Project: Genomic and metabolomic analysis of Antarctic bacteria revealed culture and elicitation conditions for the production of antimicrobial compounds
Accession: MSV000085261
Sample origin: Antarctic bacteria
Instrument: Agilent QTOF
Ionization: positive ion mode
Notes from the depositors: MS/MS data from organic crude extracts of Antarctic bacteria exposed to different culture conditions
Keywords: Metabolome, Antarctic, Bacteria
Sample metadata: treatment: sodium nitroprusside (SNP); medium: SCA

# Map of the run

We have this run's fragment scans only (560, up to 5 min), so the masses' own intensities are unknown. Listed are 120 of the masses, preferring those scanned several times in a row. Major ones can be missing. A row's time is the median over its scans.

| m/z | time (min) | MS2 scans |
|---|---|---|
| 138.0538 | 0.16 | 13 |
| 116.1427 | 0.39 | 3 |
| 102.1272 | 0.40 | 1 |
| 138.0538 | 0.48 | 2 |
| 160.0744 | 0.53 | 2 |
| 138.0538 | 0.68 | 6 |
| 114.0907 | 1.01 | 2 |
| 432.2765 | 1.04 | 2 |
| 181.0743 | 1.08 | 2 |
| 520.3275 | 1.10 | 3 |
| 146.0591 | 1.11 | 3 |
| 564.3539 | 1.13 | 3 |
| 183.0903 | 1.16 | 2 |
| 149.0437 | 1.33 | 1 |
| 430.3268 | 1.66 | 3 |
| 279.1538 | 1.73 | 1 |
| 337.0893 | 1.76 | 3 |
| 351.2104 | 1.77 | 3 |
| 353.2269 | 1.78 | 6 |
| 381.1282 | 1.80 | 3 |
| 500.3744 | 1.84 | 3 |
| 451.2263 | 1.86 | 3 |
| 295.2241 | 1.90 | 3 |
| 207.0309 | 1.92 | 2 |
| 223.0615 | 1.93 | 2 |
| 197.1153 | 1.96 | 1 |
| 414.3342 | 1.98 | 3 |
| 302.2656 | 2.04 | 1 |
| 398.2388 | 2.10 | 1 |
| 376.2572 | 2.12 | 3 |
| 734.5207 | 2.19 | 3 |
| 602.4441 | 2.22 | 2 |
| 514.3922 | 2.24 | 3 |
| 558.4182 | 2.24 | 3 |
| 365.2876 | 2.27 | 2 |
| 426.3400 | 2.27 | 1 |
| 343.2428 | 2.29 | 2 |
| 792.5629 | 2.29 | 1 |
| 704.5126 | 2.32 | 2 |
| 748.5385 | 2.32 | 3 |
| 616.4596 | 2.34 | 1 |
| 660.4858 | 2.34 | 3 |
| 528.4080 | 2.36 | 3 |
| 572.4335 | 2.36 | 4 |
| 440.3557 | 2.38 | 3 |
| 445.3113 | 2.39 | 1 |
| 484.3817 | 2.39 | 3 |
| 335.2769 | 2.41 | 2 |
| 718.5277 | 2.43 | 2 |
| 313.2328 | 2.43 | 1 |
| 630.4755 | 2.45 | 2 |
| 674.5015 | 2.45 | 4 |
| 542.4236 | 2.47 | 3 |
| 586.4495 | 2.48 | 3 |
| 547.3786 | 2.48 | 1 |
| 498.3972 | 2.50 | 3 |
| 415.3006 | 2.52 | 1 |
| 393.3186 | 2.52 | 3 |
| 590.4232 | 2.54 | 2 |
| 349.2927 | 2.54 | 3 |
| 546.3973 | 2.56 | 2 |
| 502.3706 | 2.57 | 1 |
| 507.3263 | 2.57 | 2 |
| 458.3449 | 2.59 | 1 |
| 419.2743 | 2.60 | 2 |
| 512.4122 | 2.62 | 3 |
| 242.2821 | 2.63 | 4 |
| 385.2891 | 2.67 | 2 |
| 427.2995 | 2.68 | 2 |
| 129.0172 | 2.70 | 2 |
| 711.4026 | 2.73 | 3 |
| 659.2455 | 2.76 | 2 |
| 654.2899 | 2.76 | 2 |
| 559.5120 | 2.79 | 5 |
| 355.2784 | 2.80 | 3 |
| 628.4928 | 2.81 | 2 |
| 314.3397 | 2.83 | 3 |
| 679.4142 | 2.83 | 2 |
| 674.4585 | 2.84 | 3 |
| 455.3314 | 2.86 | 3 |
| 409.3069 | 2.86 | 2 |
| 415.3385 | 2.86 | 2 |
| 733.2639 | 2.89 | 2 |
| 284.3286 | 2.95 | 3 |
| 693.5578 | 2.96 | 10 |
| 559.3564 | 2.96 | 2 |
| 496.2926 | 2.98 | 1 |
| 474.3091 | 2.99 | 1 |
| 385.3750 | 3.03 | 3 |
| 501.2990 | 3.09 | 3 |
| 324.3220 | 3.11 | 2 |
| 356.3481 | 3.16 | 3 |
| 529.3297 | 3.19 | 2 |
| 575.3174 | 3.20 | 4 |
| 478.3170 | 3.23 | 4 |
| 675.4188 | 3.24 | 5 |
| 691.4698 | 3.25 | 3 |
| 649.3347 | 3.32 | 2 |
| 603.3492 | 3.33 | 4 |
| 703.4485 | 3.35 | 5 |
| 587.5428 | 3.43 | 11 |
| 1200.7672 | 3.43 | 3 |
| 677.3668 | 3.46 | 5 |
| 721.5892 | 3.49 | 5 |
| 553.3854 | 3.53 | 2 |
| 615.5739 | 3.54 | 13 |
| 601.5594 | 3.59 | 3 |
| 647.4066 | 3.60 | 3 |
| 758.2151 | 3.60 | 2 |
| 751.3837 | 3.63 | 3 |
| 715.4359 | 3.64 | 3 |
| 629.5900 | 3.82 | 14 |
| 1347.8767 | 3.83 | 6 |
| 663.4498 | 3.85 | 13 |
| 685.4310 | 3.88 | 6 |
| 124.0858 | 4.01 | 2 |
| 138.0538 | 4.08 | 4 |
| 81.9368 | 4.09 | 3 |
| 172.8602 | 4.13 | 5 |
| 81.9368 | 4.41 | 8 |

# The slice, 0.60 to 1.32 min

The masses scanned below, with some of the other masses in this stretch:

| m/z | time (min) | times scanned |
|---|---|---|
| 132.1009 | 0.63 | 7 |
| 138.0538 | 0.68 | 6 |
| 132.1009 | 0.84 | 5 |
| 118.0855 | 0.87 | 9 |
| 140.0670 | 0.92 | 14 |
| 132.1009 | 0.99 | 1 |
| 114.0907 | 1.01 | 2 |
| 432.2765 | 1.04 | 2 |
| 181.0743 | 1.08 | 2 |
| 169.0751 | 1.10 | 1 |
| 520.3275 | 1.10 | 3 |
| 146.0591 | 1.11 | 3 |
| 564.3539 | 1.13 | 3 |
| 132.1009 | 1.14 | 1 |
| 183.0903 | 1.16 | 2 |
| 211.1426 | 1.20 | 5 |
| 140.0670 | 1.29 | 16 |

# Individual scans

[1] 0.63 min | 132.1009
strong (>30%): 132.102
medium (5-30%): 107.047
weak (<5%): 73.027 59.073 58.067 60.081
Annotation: Composition C6H14NO2+; not identified further.

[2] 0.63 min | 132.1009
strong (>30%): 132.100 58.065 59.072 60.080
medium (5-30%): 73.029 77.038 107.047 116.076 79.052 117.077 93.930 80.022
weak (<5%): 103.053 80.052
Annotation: Likely formula C6H13NO2 ([M+H]+, ion C6H14NO2+).
Peaks:
58.065 C3H8N+ loss of C3H6O2
60.080 C3H10N+ loss of C3H4O2
73.029 C3H5O2+ loss of C3H9N
79.052 C6H7+ loss of 2 H2O + NH3
132.100 C6H14NO2+ precursor
Ranked candidates for C6H13NO2 [M+H]+:
Beta-alanine betaine, C[N+](C)(C)CCC(=O)[O-] 0.55
not listed 0.45

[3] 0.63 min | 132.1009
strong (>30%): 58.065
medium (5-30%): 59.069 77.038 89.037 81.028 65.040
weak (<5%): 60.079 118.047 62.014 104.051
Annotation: Composition C6H14NO2+; not identified further. This scan alone may not settle the call.
Peaks:
58.065 C3H8N+ loss of C3H6O2
60.079 C3H10N+ loss of C3H4O2
65.040 C5H5+
Ranked candidates:
Alanine betaine, CC(C(=O)[O-])[N+](C)(C)C as [M+H]+ 0.30
(2-methoxy-2-oxoethyl)-trimethylazanium, COC(=O)C[N+](C)(C)C as [M]+ 0.06
Beta-alanine betaine, C[N+](C)(C)CCC(=O)[O-] as [M+H]+ 0.04
(3-hydroxy-2-oxopropyl)-trimethylazanium, C[N+](C)(C)CC(=O)CO as [M]+ 0.03
not listed 0.57

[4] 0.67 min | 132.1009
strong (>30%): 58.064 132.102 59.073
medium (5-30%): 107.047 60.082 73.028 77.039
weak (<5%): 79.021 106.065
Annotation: Likely formula C6H13NO2 ([M+H]+, ion C6H14NO2+).
Peaks:
58.064 C3H8N+ loss of C3H6O2
60.082 C3H10N+ loss of C3H4O2
73.028 C3H5O2+ loss of C3H9N
132.102 C6H14NO2+ precursor
Ranked candidates for C6H13NO2 [M+H]+:
Beta-alanine betaine, C[N+](C)(C)CCC(=O)[O-] 0.56
not listed 0.44

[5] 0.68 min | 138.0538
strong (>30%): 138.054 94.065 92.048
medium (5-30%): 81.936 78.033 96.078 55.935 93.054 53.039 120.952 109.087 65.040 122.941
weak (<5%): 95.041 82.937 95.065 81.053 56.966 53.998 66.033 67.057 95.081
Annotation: Composition C7H8NO2+; not identified further.
Peaks:
53.039 C4H5+ loss of C3H3NO2
53.998 C2NO+ loss of C5H8O
65.040 C5H5+ loss of C2H3NO2
66.033 C4H4N+ loss of C3H4O2
78.033 C5H4N+ loss of C2H4O2
92.048 C6H6N+ loss of CH2O2
94.065 C6H8N+ loss of CO2
138.054 C7H8NO2+ precursor

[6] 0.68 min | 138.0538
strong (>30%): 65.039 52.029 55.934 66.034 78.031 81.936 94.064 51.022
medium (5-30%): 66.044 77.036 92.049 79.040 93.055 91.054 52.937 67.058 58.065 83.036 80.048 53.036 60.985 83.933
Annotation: Composition C7H8NO2+; not identified further.
Peaks:
51.022 C4H3+ loss of C3H5NO2
65.039 C5H5+ loss of C2H3NO2
66.034 C4H4N+ loss of C3H4O2
80.048 C5H6N+ loss of C2H2O2
92.049 C6H6N+ loss of CH2O2
94.064 C6H8N+ loss of CO2

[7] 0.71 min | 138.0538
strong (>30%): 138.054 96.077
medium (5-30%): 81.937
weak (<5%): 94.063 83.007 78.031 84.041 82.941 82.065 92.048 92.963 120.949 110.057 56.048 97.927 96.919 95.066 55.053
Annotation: Tentative composition C7H8NO2+.

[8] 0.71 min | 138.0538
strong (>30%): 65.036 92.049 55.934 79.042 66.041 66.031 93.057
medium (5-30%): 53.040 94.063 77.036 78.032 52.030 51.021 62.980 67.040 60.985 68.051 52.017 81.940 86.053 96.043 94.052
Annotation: Composition C7H8NO2+; not identified further. This scan alone may not settle the call. Much of the strong signal is not assigned to this ion.

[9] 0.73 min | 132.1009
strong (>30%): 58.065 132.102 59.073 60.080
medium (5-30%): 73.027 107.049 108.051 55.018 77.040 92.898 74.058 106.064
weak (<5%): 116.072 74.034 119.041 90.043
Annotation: Likely formula C6H13NO2 ([M+H]+, ion C6H14NO2+).
Peaks:
55.018 C3H3O+
58.065 C3H8N+ loss of C3H6O2
60.080 C3H10N+ loss of C3H4O2
73.027 C3H5O2+ loss of C3H9N
132.102 C6H14NO2+ precursor
Ranked candidates for C6H13NO2 [M+H]+:
Beta-alanine betaine, C[N+](C)(C)CCC(=O)[O-] 0.55
not listed 0.45

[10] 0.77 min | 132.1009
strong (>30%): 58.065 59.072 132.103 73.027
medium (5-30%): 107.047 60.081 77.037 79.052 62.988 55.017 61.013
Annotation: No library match. Tentative formulas, best first: C6H14NO2+, score 0.63. If C6H14NO2+: peaks explained: 73.027 C3H5O2+, 60.081 C3H10N+, 58.065 C3H8N+, 55.017 C3H3O+. Losses from the precursor: C3H9N to 73.027.

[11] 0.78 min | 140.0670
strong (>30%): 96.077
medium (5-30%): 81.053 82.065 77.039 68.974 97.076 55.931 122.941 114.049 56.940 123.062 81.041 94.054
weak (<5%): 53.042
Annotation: Tentative composition C5H11NNaO2+. This scan alone may not settle the call.
Peaks:
82.065 C5H8N+
96.077 C4H11NNa+ loss of CO2

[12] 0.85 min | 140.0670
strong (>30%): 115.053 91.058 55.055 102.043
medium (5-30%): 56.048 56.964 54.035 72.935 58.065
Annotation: Tentative composition C5H11NNaO2+. This scan alone may not settle the call. Much of the strong signal is not assigned to this ion.

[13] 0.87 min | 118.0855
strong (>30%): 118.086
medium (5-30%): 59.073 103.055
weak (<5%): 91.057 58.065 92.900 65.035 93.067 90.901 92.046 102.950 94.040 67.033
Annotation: Composition C5H12NO2+; not identified further. Likely class: Carboxylic acids and derivatives.
Peaks:
58.065 C3H8N+ loss of C2H4O2
118.086 C5H12NO2+ precursor

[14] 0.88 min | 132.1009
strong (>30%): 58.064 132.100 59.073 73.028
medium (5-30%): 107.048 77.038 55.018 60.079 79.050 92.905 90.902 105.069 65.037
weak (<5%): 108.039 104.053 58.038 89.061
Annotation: Likely formula C6H13NO2 ([M+H]+, ion C6H14NO2+).
Peaks:
55.018 C3H3O+
58.064 C3H8N+ loss of C3H6O2
65.037 C5H5+
73.028 C3H5O2+ loss of C3H9N
132.100 C6H14NO2+ precursor
Ranked candidates for C6H13NO2 [M+H]+:
Beta-alanine betaine, C[N+](C)(C)CCC(=O)[O-] 0.55
not listed 0.45

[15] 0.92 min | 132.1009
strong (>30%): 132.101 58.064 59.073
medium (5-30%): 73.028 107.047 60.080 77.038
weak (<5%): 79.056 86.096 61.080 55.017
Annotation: Likely formula C6H13NO2 ([M+H]+, ion C6H14NO2+).
Peaks:
58.064 C3H8N+ loss of C3H6O2
60.080 C3H10N+ loss of C3H4O2
73.028 C3H5O2+ loss of C3H9N
132.101 C6H14NO2+ precursor
Ranked candidates for C6H13NO2 [M+H]+:
Beta-alanine betaine, C[N+](C)(C)CCC(=O)[O-] 0.56
not listed 0.44

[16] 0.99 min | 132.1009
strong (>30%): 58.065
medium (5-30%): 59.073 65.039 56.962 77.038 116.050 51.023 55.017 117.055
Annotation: Likely formula C6H13NO2 ([M+H]+, ion C6H14NO2+).
Peaks:
51.023 C4H3+
55.017 C3H3O+
58.065 C3H8N+ loss of C3H6O2
65.039 C5H5+
Ranked candidates:
Alanine betaine, CC(C(=O)[O-])[N+](C)(C)C as [M+H]+ 0.29
(2-methoxy-2-oxoethyl)-trimethylazanium, COC(=O)C[N+](C)(C)C as [M]+ 0.07
Beta-alanine betaine, C[N+](C)(C)CCC(=O)[O-] as [M+H]+ 0.04
(3-hydroxy-2-oxopropyl)-trimethylazanium, C[N+](C)(C)CC(=O)CO as [M]+ 0.04
not listed 0.56

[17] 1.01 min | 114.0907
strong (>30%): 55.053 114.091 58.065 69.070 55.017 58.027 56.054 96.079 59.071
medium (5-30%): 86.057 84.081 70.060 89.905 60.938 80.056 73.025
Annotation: Composition C6H12NO+; not identified further.
Peaks:
55.017 C3H3O+ loss of C3H9N
55.053 C4H7+ loss of C2H5NO
58.027 C2H4NO+ loss of C4H8
58.065 C3H8N+ loss of C3H4O
69.070 C5H9+ loss of CH3NO
84.081 C5H10N+ loss of CH2O
96.079 C6H10N+ loss of H2O
114.091 C6H12NO+ precursor

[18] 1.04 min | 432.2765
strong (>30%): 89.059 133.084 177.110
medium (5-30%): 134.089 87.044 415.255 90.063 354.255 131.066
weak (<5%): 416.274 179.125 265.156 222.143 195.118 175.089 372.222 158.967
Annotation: [M+NH4]+ of C18H38O10, probably Nonaethylene glycol, OCCOCCOCCOCCOCCOCCOCCOCCOCCO.
Peaks:
87.044 C4H7O2+
89.059 C4H9O2+ (*CCOCCO)
133.084 C6H13O3+ (*CCOCCOCCO)
177.110 C8H17O4+ (*CCOCCOCCOCCO)
415.255 C18H39O10+ loss of NH3
Ranked candidates for C18H38O10 [M+NH4]+:
Nonaethylene glycol, OCCOCCOCCOCCOCCOCCOCCOCCOCCO 0.86
not listed 0.14

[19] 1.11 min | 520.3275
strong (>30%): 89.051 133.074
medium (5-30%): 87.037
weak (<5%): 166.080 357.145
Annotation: Composition C22H50NO12+; not identified further. This scan alone may not settle the call. Much of the strong signal is not assigned to this ion.

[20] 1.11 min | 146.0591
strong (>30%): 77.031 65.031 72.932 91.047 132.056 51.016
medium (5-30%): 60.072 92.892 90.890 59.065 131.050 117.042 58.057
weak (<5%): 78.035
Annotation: Composition C9H8NO+; not identified further. This scan alone may not settle the call. Much of the strong signal is not assigned to this ion.

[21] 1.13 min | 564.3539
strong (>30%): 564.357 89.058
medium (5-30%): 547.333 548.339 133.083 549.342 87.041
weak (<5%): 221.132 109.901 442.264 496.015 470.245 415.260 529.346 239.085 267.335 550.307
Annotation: dodecaethylene glycol, OCCOCCOCCOCCOCCOCCOCCOCCOCCOCCOCCOCCO; C24H50O13, [M+NH4]+. No standard was run. This scan alone may not settle the call.
Peaks:
89.058 C4H9O2+ (*CCOCCO)
221.132 C17H17+
547.333 C24H51O13+ loss of NH3
564.357 C24H54NO13+ precursor
Ranked candidates for C24H50O13 [M+NH4]+:
dodecaethylene glycol, OCCOCCOCCOCCOCCOCCOCCOCCOCCOCCOCCOCCO 0.90
not listed 0.10

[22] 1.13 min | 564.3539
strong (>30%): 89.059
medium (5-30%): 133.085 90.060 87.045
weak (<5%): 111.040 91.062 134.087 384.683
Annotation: dodecaethylene glycol, OCCOCCOCCOCCOCCOCCOCCOCCOCCOCCOCCOCCO; C24H50O13, [M+NH4]+. No standard was run.
Peaks:
87.045 C4H7O2+
89.059 C4H9O2+ (*CCOCCO)
133.085 C6H13O3+ (*CCOCCOCCO)
Ranked candidates for C24H50O13 [M+NH4]+:
dodecaethylene glycol, OCCOCCOCCOCCOCCOCCOCCOCCOCCOCCOCCOCCO 0.93
not listed 0.07

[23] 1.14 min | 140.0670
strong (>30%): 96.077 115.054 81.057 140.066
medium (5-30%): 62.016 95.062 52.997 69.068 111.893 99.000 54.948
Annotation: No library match. No formula scored well. Losses from the precursor: CO2 to 96.077.

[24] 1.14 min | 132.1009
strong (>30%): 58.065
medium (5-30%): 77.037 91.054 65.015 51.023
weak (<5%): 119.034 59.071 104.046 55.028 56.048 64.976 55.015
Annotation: Composition C6H14NO2+; not identified further. This scan alone may not settle the call.
Peaks:
51.023 C4H3+
58.065 C3H8N+ loss of C3H6O2
Ranked candidates:
Alanine betaine, CC(C(=O)[O-])[N+](C)(C)C as [M+H]+ 0.26
(2-methoxy-2-oxoethyl)-trimethylazanium, COC(=O)C[N+](C)(C)C as [M]+ 0.05
Beta-alanine betaine, C[N+](C)(C)CCC(=O)[O-] as [M+H]+ 0.04
(3-hydroxy-2-oxopropyl)-trimethylazanium, C[N+](C)(C)CC(=O)CO as [M]+ 0.03
not listed 0.62

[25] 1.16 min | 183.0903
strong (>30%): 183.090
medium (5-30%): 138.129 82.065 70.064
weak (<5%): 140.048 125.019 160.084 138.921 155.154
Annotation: Composition C12H11N2+; not identified further. This scan alone may not settle the call.

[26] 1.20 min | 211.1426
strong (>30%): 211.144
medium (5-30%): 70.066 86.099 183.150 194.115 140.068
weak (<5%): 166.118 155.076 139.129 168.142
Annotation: Tentatively Cyclo(proline-leucine), CC(C)CC1NC(=O)C2CCCN2C1=O or a related isomer (C11H18N2O2, [M+H]+).

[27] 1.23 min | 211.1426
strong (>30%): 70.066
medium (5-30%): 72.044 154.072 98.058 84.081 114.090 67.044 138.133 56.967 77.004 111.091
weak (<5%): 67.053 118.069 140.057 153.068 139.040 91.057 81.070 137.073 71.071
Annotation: Level 3: C11H18N2O2 | [M+H]+ | Cyclo(proline-leucine) or isomer | CC(C)CC1NC(=O)C2CCCN2C1=O.
Peaks:
70.066 C4H8N+
72.044 C3H6NO+
98.058 C5H8NO+
114.090 C6H12NO+ loss of C5H7NO

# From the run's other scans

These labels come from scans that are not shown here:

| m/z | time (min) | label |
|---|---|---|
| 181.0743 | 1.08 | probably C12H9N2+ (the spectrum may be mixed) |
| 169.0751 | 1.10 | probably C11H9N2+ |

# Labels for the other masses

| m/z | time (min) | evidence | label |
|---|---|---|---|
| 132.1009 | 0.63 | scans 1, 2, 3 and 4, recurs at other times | probably C6H13NO2 [M+H]+ (perhaps background, or a peak's tail) |
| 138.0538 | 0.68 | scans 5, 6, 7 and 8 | C7H8NO2+ |
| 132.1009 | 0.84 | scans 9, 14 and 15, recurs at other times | probably C6H13NO2 [M+H]+ (perhaps background, or a peak's tail) |
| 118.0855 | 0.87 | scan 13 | C5H12NO2+ |
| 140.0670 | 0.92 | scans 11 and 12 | tentatively C5H11NNaO2+ |
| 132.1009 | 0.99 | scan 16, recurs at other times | probably C6H13NO2 [M+H]+ (perhaps background, or a peak's tail) |
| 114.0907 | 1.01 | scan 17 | C6H12NO+ |
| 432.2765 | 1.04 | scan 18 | likely Nonaethylene glycol, C18H38O10 [M+NH4]+, usually a lab contaminant |
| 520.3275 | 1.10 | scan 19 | probably C22H50NO12+ (the spectrum may be mixed) |
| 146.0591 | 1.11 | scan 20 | probably C9H8NO+ (the spectrum may be mixed) |
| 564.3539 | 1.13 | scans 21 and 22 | likely dodecaethylene glycol, C24H50O13 [M+NH4]+, usually a lab contaminant |
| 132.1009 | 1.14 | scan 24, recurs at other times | probably C6H14NO2+ (perhaps background, or a peak's tail) |
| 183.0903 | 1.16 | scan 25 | probably C12H11N2+ |
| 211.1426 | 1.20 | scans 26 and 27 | tentatively Cyclo(proline-leucine) or an isomer, C11H18N2O2 [M+H]+ |
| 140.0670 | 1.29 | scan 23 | unassigned |